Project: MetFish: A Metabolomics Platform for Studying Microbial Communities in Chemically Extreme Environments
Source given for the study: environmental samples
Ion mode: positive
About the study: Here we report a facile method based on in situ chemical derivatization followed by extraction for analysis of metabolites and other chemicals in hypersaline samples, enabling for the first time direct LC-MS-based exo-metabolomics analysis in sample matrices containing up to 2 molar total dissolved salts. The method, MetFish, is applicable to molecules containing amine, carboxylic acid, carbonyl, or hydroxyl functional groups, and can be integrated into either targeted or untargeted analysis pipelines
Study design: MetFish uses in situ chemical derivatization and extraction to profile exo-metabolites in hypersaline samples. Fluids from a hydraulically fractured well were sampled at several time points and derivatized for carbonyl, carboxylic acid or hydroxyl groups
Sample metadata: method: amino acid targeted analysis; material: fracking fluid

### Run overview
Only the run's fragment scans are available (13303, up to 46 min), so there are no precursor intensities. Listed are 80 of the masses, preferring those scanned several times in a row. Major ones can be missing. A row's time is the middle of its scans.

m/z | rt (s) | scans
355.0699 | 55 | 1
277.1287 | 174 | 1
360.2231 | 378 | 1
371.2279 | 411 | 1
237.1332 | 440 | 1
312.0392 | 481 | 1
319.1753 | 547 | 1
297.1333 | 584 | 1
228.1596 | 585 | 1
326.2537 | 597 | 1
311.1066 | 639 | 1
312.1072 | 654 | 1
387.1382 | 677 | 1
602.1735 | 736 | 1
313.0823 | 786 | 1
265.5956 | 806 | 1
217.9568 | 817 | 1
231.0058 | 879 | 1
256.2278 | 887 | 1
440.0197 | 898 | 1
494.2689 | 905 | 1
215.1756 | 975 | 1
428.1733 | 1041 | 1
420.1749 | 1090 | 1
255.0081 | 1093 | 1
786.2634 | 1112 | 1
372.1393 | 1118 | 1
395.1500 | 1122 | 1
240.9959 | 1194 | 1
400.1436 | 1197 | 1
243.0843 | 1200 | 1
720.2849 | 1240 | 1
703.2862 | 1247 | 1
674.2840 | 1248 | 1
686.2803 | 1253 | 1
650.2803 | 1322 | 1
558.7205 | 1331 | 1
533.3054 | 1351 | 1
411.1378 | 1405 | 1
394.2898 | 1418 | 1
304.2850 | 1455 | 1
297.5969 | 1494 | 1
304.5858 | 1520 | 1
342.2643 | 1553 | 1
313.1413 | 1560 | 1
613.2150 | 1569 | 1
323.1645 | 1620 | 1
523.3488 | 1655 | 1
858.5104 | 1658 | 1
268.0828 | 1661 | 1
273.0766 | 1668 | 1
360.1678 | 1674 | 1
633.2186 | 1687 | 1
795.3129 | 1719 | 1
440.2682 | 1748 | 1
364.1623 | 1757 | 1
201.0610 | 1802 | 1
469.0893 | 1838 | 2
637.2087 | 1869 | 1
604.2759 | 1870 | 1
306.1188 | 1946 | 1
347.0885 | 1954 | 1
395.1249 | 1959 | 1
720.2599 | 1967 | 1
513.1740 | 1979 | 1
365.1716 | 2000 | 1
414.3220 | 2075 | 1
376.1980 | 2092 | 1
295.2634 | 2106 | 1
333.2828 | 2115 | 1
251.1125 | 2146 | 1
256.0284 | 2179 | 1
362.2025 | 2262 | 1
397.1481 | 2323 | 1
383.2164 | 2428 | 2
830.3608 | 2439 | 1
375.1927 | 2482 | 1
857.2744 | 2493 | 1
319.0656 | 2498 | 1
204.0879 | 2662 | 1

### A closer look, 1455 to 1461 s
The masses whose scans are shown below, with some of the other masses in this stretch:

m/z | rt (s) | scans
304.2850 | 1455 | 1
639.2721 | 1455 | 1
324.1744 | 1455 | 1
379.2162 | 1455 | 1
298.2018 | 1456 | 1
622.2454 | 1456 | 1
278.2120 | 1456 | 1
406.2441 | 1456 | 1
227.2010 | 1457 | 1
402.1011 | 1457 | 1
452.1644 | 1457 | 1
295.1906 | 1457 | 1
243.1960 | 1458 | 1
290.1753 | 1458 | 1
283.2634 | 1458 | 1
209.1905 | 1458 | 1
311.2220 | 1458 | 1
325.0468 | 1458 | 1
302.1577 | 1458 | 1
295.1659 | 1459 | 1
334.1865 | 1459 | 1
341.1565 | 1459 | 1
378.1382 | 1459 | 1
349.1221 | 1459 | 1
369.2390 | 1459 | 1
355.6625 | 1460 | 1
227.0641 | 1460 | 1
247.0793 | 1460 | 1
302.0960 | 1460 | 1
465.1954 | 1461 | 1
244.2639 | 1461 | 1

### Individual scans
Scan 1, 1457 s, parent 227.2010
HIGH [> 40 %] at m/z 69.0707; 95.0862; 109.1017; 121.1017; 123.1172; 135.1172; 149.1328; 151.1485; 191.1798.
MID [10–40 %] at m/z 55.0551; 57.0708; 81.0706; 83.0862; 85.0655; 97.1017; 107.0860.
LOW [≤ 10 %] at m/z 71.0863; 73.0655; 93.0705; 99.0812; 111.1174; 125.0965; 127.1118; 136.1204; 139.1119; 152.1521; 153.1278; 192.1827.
The ion is C14H27O2+.
Peak assignments:
  191.1798 C14H23+ loss of 2 H2O
  153.1278 C10H17O+ loss of C4H10O
  151.1485 C11H19+ loss of C3H8O2
  149.1328 C11H17+
  139.1119 C9H15O+ loss of C5H12O
  127.1118 C8H15O+
  125.0965 C8H13O+
  123.1172 C9H15+
  121.1017 C9H13+
  111.1174 C8H15+
  109.1017 C8H13+
  107.0860 C8H11+
  99.0812 C6H11O+
  97.1017 C7H13+
  95.0862 C7H11+
  93.0705 C7H9+
  85.0655 C5H9O+
  83.0862 C6H11+
  81.0706 C6H9+
  73.0655 C4H9O+
  71.0863 C5H11+
  69.0707 C5H9+
  57.0708 C4H9+
  55.0551 C4H7+

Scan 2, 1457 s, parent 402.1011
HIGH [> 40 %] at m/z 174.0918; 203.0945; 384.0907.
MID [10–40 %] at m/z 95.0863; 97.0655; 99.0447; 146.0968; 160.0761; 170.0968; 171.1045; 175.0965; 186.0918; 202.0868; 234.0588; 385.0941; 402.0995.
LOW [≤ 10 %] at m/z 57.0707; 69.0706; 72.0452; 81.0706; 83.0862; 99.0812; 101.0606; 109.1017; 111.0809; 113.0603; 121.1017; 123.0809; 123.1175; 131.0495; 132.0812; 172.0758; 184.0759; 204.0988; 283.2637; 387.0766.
Ion formula probably C20H20NO6S+.
Peak assignments:
  402.0995 C20H20NO6S+ precursor
  384.0907 C20H18NO5S+ loss of H2O
  234.0588 C12H12NO2S+
  203.0945 C12H13NO2+•
  202.0868 C12H12NO2+
  186.0918 C12H12NO+
  184.0759 C12H10NO+
  172.0758 C11H10NO+
  160.0761 C10H10NO+
  146.0968 C10H12N+
  132.0812 C9H10N+
  131.0495 C9H7O+
  123.0809 C8H11O+
  121.1017 C9H13+
  113.0603 C6H9O2+
  111.0809 C7H11O+
  109.1017 C8H13+
  101.0606 C5H9O2+
  99.0812 C6H11O+
  99.0447 C5H7O2+
  97.0655 C6H9O+
  95.0863 C7H11+
  83.0862 C6H11+
  81.0706 C6H9+
  72.0452 C3H6NO+
  69.0706 C5H9+
  57.0707 C4H9+

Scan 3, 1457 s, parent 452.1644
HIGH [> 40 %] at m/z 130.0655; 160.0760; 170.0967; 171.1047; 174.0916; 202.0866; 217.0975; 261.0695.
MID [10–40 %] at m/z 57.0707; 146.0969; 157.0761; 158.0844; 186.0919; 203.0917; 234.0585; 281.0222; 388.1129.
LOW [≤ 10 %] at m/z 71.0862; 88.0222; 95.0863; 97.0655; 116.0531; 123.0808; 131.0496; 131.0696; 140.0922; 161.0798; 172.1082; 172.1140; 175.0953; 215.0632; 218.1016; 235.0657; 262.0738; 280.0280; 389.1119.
Likely formula C24H25N3O4S ([M+H]+, ion C24H26N3O4S+).
Peak assignments:
  388.1129 C22H18N3O2S+
  261.0695 C13H13N2O2S+
  217.0975 C12H13N2O2+
  202.0866 C12H12NO2+
  186.0919 C12H12NO+
  172.1140 C12H14N+
  160.0760 C10H10NO+
  158.0844 C10H10N2+•
  157.0761 C10H9N2+
  146.0969 C10H12N+
  131.0496 C9H7O+
  130.0655 C9H8N+
  123.0808 C8H11O+
  116.0531 C5H10NS+
  97.0655 C6H9O+
  95.0863 C7H11+
  88.0222 C3H6NS+
  71.0862 C5H11+
  57.0707 C4H9+
Ranked candidates for C24H25N3O4S [M+H]+:
  COC(=O)C(Cc1c[nH]c2ccccc12)NS(=O)(=O)c1cccc2c(N(C)C)cccc12 (13%)
  COC(=O)C(Cc1c[nH]c2ccccc12)NS(=O)(=O)c1cccc2cccc(N(C)C)c12 (11%)
  something else (76%)

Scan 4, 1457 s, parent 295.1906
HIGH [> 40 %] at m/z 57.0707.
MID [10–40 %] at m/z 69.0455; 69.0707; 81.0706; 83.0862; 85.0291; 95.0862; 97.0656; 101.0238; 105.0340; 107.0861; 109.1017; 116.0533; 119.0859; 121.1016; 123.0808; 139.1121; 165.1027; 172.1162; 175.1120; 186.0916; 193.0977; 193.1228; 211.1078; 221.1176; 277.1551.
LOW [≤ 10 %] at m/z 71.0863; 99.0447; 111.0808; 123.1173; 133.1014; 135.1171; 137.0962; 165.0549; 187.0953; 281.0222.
Likely formula C17H26O4 ([M+H]+, ion C17H27O4+).
Peak assignments:
  221.1176 C13H17O3+ loss of C4H10O
  193.1228 C12H17O2+
  175.1120 C12H15O+
  165.0549 C9H9O3+
  139.1121 C9H15O+
  137.0962 C9H13O+
  135.1171 C10H15+
  133.1014 C10H13+
  123.1173 C9H15+
  123.0808 C8H11O+
  121.1016 C9H13+
  119.0859 C9H11+
  111.0808 C7H11O+
  109.1017 C8H13+
  107.0861 C8H11+
  105.0340 C7H5O+
  101.0238 C4H5O3+
  99.0447 C5H7O2+
  97.0656 C6H9O+
  95.0862 C7H11+
  85.0291 C4H5O2+
  83.0862 C6H11+
  81.0706 C6H9+
  71.0863 C5H11+
  69.0707 C5H9+
  57.0707 C4H9+

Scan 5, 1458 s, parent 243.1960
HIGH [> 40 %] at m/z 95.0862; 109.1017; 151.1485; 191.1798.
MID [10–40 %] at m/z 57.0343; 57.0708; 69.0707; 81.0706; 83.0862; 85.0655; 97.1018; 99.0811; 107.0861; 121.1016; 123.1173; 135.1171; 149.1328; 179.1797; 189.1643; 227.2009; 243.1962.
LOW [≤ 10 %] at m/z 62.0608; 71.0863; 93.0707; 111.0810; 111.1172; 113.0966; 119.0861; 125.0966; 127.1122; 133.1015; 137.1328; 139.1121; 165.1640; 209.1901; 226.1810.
The ion is C14H27O3+.
Peak assignments:
  243.1962 C14H27O3+ precursor
  189.1643 C14H21+ loss of 3 H2O
  179.1797 C13H23+ loss of CH2O2 + H2O
  165.1640 C12H21+ loss of C2H6O3
  151.1485 C11H19+ loss of C3H8O3
  149.1328 C11H17+
  139.1121 C9H15O+
  137.1328 C10H17+
  133.1015 C10H13+
  127.1122 C8H15O+
  125.0966 C8H13O+
  123.1173 C9H15+
  121.1016 C9H13+
  119.0861 C9H11+
  113.0966 C7H13O+
  111.1172 C8H15+
  111.0810 C7H11O+
  109.1017 C8H13+
  107.0861 C8H11+
  99.0811 C6H11O+
  97.1018 C7H13+
  95.0862 C7H11+
  93.0707 C7H9+
  85.0655 C5H9O+
  83.0862 C6H11+
  81.0706 C6H9+
  71.0863 C5H11+
  69.0707 C5H9+
  57.0708 C4H9+
  57.0343 C3H5O+

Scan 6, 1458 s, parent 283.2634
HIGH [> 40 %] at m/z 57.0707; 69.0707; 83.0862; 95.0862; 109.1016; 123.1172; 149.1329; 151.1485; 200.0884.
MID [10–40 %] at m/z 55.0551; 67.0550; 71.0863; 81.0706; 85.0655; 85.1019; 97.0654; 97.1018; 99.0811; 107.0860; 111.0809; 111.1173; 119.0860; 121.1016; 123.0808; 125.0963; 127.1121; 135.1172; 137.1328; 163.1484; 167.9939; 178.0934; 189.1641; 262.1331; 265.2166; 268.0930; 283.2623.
Likely formula C18H34O2 ([M+H]+, ion C18H35O2+).
Peak assignments:
  283.2623 C18H35O2+ precursor
  151.1485 C11H19+
  149.1329 C11H17+
  137.1328 C10H17+
  135.1172 C10H15+
  127.1121 C8H15O+
  125.0963 C8H13O+
  123.1172 C9H15+
  123.0808 C8H11O+
  121.1016 C9H13+
  119.0860 C9H11+
  111.1173 C8H15+
  111.0809 C7H11O+
  109.1016 C8H13+
  107.0860 C8H11+
  99.0811 C6H11O+
  97.1018 C7H13+
  97.0654 C6H9O+
  95.0862 C7H11+
  85.1019 C6H13+
  85.0655 C5H9O+
  83.0862 C6H11+
  81.0706 C6H9+
  71.0863 C5H11+
  69.0707 C5H9+
  67.0550 C5H7+
  57.0707 C4H9+
  55.0551 C4H7+

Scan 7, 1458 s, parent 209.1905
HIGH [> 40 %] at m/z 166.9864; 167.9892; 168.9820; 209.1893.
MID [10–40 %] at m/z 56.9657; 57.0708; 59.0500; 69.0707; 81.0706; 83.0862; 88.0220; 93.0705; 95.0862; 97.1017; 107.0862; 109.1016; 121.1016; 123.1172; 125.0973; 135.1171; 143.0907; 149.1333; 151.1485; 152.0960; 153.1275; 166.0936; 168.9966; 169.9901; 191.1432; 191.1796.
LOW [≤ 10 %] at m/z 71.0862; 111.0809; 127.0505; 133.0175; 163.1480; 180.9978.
The ion is C14H25O+.

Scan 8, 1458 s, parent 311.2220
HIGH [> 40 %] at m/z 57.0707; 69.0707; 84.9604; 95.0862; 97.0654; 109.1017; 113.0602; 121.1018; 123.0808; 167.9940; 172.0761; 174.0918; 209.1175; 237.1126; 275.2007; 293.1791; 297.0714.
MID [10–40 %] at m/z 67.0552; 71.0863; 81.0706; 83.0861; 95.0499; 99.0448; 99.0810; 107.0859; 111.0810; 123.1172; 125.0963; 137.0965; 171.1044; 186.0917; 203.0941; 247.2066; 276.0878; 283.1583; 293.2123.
The ion is C18H31O4+.
Peak assignments:
  293.2123 C18H29O3+ loss of H2O
  247.2066 C17H27O+ loss of CH2O2 + H2O
  209.1175 C12H17O3+
  137.0965 C9H13O+
  125.0963 C8H13O+
  123.1172 C9H15+
  123.0808 C8H11O+
  121.1018 C9H13+
  113.0602 C6H9O2+
  111.0810 C7H11O+
  109.1017 C8H13+
  107.0859 C8H11+
  99.0810 C6H11O+
  99.0448 C5H7O2+
  97.0654 C6H9O+
  95.0862 C7H11+
  95.0499 C6H7O+
  83.0861 C6H11+
  81.0706 C6H9+
  71.0863 C5H11+
  69.0707 C5H9+
  67.0552 C5H7+
  57.0707 C4H9+

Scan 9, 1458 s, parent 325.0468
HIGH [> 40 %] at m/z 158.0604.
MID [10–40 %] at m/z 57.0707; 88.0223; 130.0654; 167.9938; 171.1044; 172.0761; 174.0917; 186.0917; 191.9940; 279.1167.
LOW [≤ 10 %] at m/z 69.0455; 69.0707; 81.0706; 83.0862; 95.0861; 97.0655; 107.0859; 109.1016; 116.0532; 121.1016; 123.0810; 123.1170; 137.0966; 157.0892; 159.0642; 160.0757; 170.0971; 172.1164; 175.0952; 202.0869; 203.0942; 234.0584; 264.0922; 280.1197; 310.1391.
Ion formula probably C17H13N2OS2+.
Peak assignments:
  191.9940 C9H6NS2+
  172.0761 C11H10NO+
  167.9938 C7H6NS2+
  158.0604 C10H8NO+
  130.0654 C9H8N+
  88.0223 C3H6NS+
  69.0455 C3H5N2+

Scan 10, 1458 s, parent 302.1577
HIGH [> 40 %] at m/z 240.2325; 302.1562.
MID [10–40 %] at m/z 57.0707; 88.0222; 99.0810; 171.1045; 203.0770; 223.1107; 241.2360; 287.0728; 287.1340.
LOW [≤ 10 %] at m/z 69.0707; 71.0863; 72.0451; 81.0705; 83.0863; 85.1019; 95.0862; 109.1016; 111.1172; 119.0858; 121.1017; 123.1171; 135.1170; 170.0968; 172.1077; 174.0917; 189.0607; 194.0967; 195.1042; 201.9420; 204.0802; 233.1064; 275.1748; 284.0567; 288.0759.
Small ions: 123.1171 C9H15+, 109.1016 C8H13+, 99.0810 C6H11O+, 95.0862 C7H11+, 83.0863 C6H11+, 71.0863 C5H11+, 69.0707 C5H9+, 57.0707 C4H9+. No confident formula. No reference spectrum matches.

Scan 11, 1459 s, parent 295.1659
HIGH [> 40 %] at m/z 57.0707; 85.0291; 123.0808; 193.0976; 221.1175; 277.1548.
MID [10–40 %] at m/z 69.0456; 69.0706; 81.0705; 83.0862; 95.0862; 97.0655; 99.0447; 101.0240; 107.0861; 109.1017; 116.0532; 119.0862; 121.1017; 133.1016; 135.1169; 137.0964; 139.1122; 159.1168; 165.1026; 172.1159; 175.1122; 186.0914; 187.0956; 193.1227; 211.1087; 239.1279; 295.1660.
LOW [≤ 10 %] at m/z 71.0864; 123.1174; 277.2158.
Ion formula probably C15H23N2O4+.
Peak assignments:
  295.1660 C15H23N2O4+ precursor
  221.1175 C13H17O3+ loss of C2H6N2O
  211.1087 C10H15N2O3+ loss of C5H8O
  193.1227 C12H17O2+
  193.0976 C10H13N2O2+
  186.0914 C12H12NO+
  175.1122 C12H15O+
  165.1026 C9H13N2O+
  159.1168 C12H15+
  139.1122 C9H15O+
  137.0964 C9H13O+
  135.1169 C10H15+
  133.1016 C10H13+
  123.1174 C9H15+
  123.0808 C8H11O+
  121.1017 C9H13+
  119.0862 C9H11+
  109.1017 C8H13+
  107.0861 C8H11+
  101.0240 C4H5O3+
  99.0447 C5H7O2+
  97.0655 C6H9O+
  95.0862 C7H11+
  85.0291 C4H5O2+
  83.0862 C6H11+
  81.0705 C6H9+
  71.0864 C5H11+
  69.0706 C5H9+
  69.0456 C3H5N2+
  57.0707 C4H9+
Ranked candidates for C15H22N2O4 [M+H]+:
  CC1CCC(c2nnc(CC3(CC(=O)O)CCCC3)o2)O1 (15%)
  something else (85%)

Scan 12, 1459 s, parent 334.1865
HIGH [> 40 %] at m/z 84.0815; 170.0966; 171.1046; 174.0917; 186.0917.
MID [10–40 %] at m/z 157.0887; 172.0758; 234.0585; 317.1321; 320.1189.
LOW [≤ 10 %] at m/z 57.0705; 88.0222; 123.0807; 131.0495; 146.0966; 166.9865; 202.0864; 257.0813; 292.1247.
Small ions: 84.0815 C5H10N+, 57.0705 C4H9+. Possible markers: 84.0815 (lysine or pipecolate immonium). Ranked ion formulas (unconfirmed): C15H28NO7+, score 0.45. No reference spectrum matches.

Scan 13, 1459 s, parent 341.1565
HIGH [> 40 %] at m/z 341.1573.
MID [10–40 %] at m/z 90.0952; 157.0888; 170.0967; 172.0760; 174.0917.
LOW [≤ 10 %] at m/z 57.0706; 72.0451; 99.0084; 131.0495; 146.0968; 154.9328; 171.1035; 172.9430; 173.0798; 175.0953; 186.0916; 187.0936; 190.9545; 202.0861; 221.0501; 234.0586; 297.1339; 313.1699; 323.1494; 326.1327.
Small ions: 72.0451 C3H6NO+. No confident formula. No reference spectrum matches.

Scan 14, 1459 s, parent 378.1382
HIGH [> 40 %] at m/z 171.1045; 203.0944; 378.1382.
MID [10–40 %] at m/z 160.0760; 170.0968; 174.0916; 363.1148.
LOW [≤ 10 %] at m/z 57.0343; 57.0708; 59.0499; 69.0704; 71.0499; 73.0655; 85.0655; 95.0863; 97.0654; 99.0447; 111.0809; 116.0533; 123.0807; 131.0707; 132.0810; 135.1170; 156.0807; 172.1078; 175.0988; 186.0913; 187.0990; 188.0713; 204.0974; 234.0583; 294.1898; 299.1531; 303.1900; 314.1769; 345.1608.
Ion formula probably C19H24NO5S+.
Peak assignments:
  378.1382 C19H24NO5S+ precursor
  363.1148 C18H21NO5S+•
  314.1769 C19H24NO3+ loss of O2S
  203.0944 C12H13NO2+•
  188.0713 C11H10NO2+
  186.0913 C12H12NO+
  160.0760 C10H10NO+
  156.0807 C11H10N+
  132.0810 C9H10N+
  131.0707 C6H11O3+
  123.0807 C8H11O+
  116.0533 C5H10NS+
  99.0447 C5H7O2+
  97.0654 C6H9O+
  95.0863 C7H11+
  85.0655 C5H9O+
  73.0655 C4H9O+
  71.0499 C4H7O+
  57.0708 C4H9+
  57.0343 C3H5O+

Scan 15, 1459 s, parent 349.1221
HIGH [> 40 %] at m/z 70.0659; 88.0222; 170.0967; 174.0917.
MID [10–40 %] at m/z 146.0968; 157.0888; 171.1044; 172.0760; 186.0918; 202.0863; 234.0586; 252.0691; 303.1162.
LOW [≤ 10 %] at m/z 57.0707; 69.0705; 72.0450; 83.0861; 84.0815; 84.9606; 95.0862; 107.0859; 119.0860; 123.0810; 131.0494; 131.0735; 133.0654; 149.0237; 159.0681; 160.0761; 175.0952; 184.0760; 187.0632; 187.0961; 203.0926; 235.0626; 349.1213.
Tentatively CN(C)c1cccc2c(S(=O)(=O)N3CCCC3C(=O)O)cccc12 or a related isomer (C17H20N2O4S, [M+H]+). Likely class: Naphthalenes.
Peak assignments:
  349.1213 C17H21N2O4S+ precursor
  252.0691 C12H14NO3S+ loss of C5H7NO
  234.0586 C12H12NO2S+
  202.0863 C12H12NO2+
  186.0918 C12H12NO+
  184.0760 C12H10NO+
  172.0760 C11H10NO+
  160.0761 C10H10NO+
  157.0888 C11H11N+•
  149.0237 C8H5O3+
  146.0968 C10H12N+
  133.0654 C9H9O+
  131.0494 C9H7O+
  123.0810 C8H11O+
  119.0860 C9H11+
  107.0859 C8H11+
  95.0862 C7H11+
  88.0222 C3H6NS+
  84.0815 C5H10N+
  83.0861 C6H11+
  72.0450 C3H6NO+
  70.0659 C4H8N+
  69.0705 C5H9+
  57.0707 C4H9+
Ranked candidates for C17H20N2O4S [M+H]+:
  CN(C)c1cccc2c(S(=O)(=O)N3CCCC3C(=O)O)cccc12 (35%)
  something else (65%)

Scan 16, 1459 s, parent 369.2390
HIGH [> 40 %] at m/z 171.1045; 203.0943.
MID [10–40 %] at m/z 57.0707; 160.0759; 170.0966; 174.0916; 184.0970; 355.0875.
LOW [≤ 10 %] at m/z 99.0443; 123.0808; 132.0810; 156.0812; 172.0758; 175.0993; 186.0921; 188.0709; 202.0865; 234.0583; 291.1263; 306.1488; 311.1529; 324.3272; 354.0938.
Small ions: 132.0810 C9H10N+, 57.0707 C4H9+. Ranked ion formulas (unconfirmed): C19H33N2O5+, score 0.35. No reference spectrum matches.

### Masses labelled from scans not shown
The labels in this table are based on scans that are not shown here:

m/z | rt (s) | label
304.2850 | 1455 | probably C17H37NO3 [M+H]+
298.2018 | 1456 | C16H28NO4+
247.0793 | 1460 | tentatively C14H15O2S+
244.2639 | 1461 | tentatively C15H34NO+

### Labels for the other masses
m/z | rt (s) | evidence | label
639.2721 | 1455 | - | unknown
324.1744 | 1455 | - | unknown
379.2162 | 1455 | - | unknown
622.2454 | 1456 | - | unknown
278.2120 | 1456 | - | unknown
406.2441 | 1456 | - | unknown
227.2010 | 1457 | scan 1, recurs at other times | C14H27O2+ (perhaps background, or a peak's tail)
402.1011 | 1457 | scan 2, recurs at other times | tentatively C20H20NO6S+ (perhaps background, or a peak's tail)
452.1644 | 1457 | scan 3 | probably C24H25N3O4S [M+H]+
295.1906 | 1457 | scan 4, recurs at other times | probably C17H26O4 [M+H]+ (perhaps background, or a peak's tail)
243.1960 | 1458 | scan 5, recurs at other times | C14H27O3+ (perhaps background, or a peak's tail)
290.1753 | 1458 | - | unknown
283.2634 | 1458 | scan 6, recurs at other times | probably C18H34O2 [M+H]+ (perhaps background, or a peak's tail)
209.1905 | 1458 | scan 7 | probably C14H25O+
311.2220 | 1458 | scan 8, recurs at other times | C18H31O4+ (perhaps background, or a peak's tail)
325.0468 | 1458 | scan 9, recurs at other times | tentatively C17H13N2OS2+ (perhaps background, or a peak's tail)
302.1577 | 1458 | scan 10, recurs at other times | unknown (perhaps background, or a peak's tail)
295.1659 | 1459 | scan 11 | tentatively C15H23N2O4+
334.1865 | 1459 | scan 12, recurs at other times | unknown (perhaps background, or a peak's tail)
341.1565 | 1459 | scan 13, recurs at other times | unknown (perhaps background, or a peak's tail)
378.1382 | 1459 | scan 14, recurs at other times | tentatively C19H24NO5S+ (perhaps background, or a peak's tail)
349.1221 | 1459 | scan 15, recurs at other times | tentatively CN(C)c1cccc2c(S(=O)(=O)N3CCCC3C(=O)O)cccc12 or an isomer, C17H20N2O4S [M+H]+ (perhaps background, or a peak's tail)
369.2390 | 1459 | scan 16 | unknown
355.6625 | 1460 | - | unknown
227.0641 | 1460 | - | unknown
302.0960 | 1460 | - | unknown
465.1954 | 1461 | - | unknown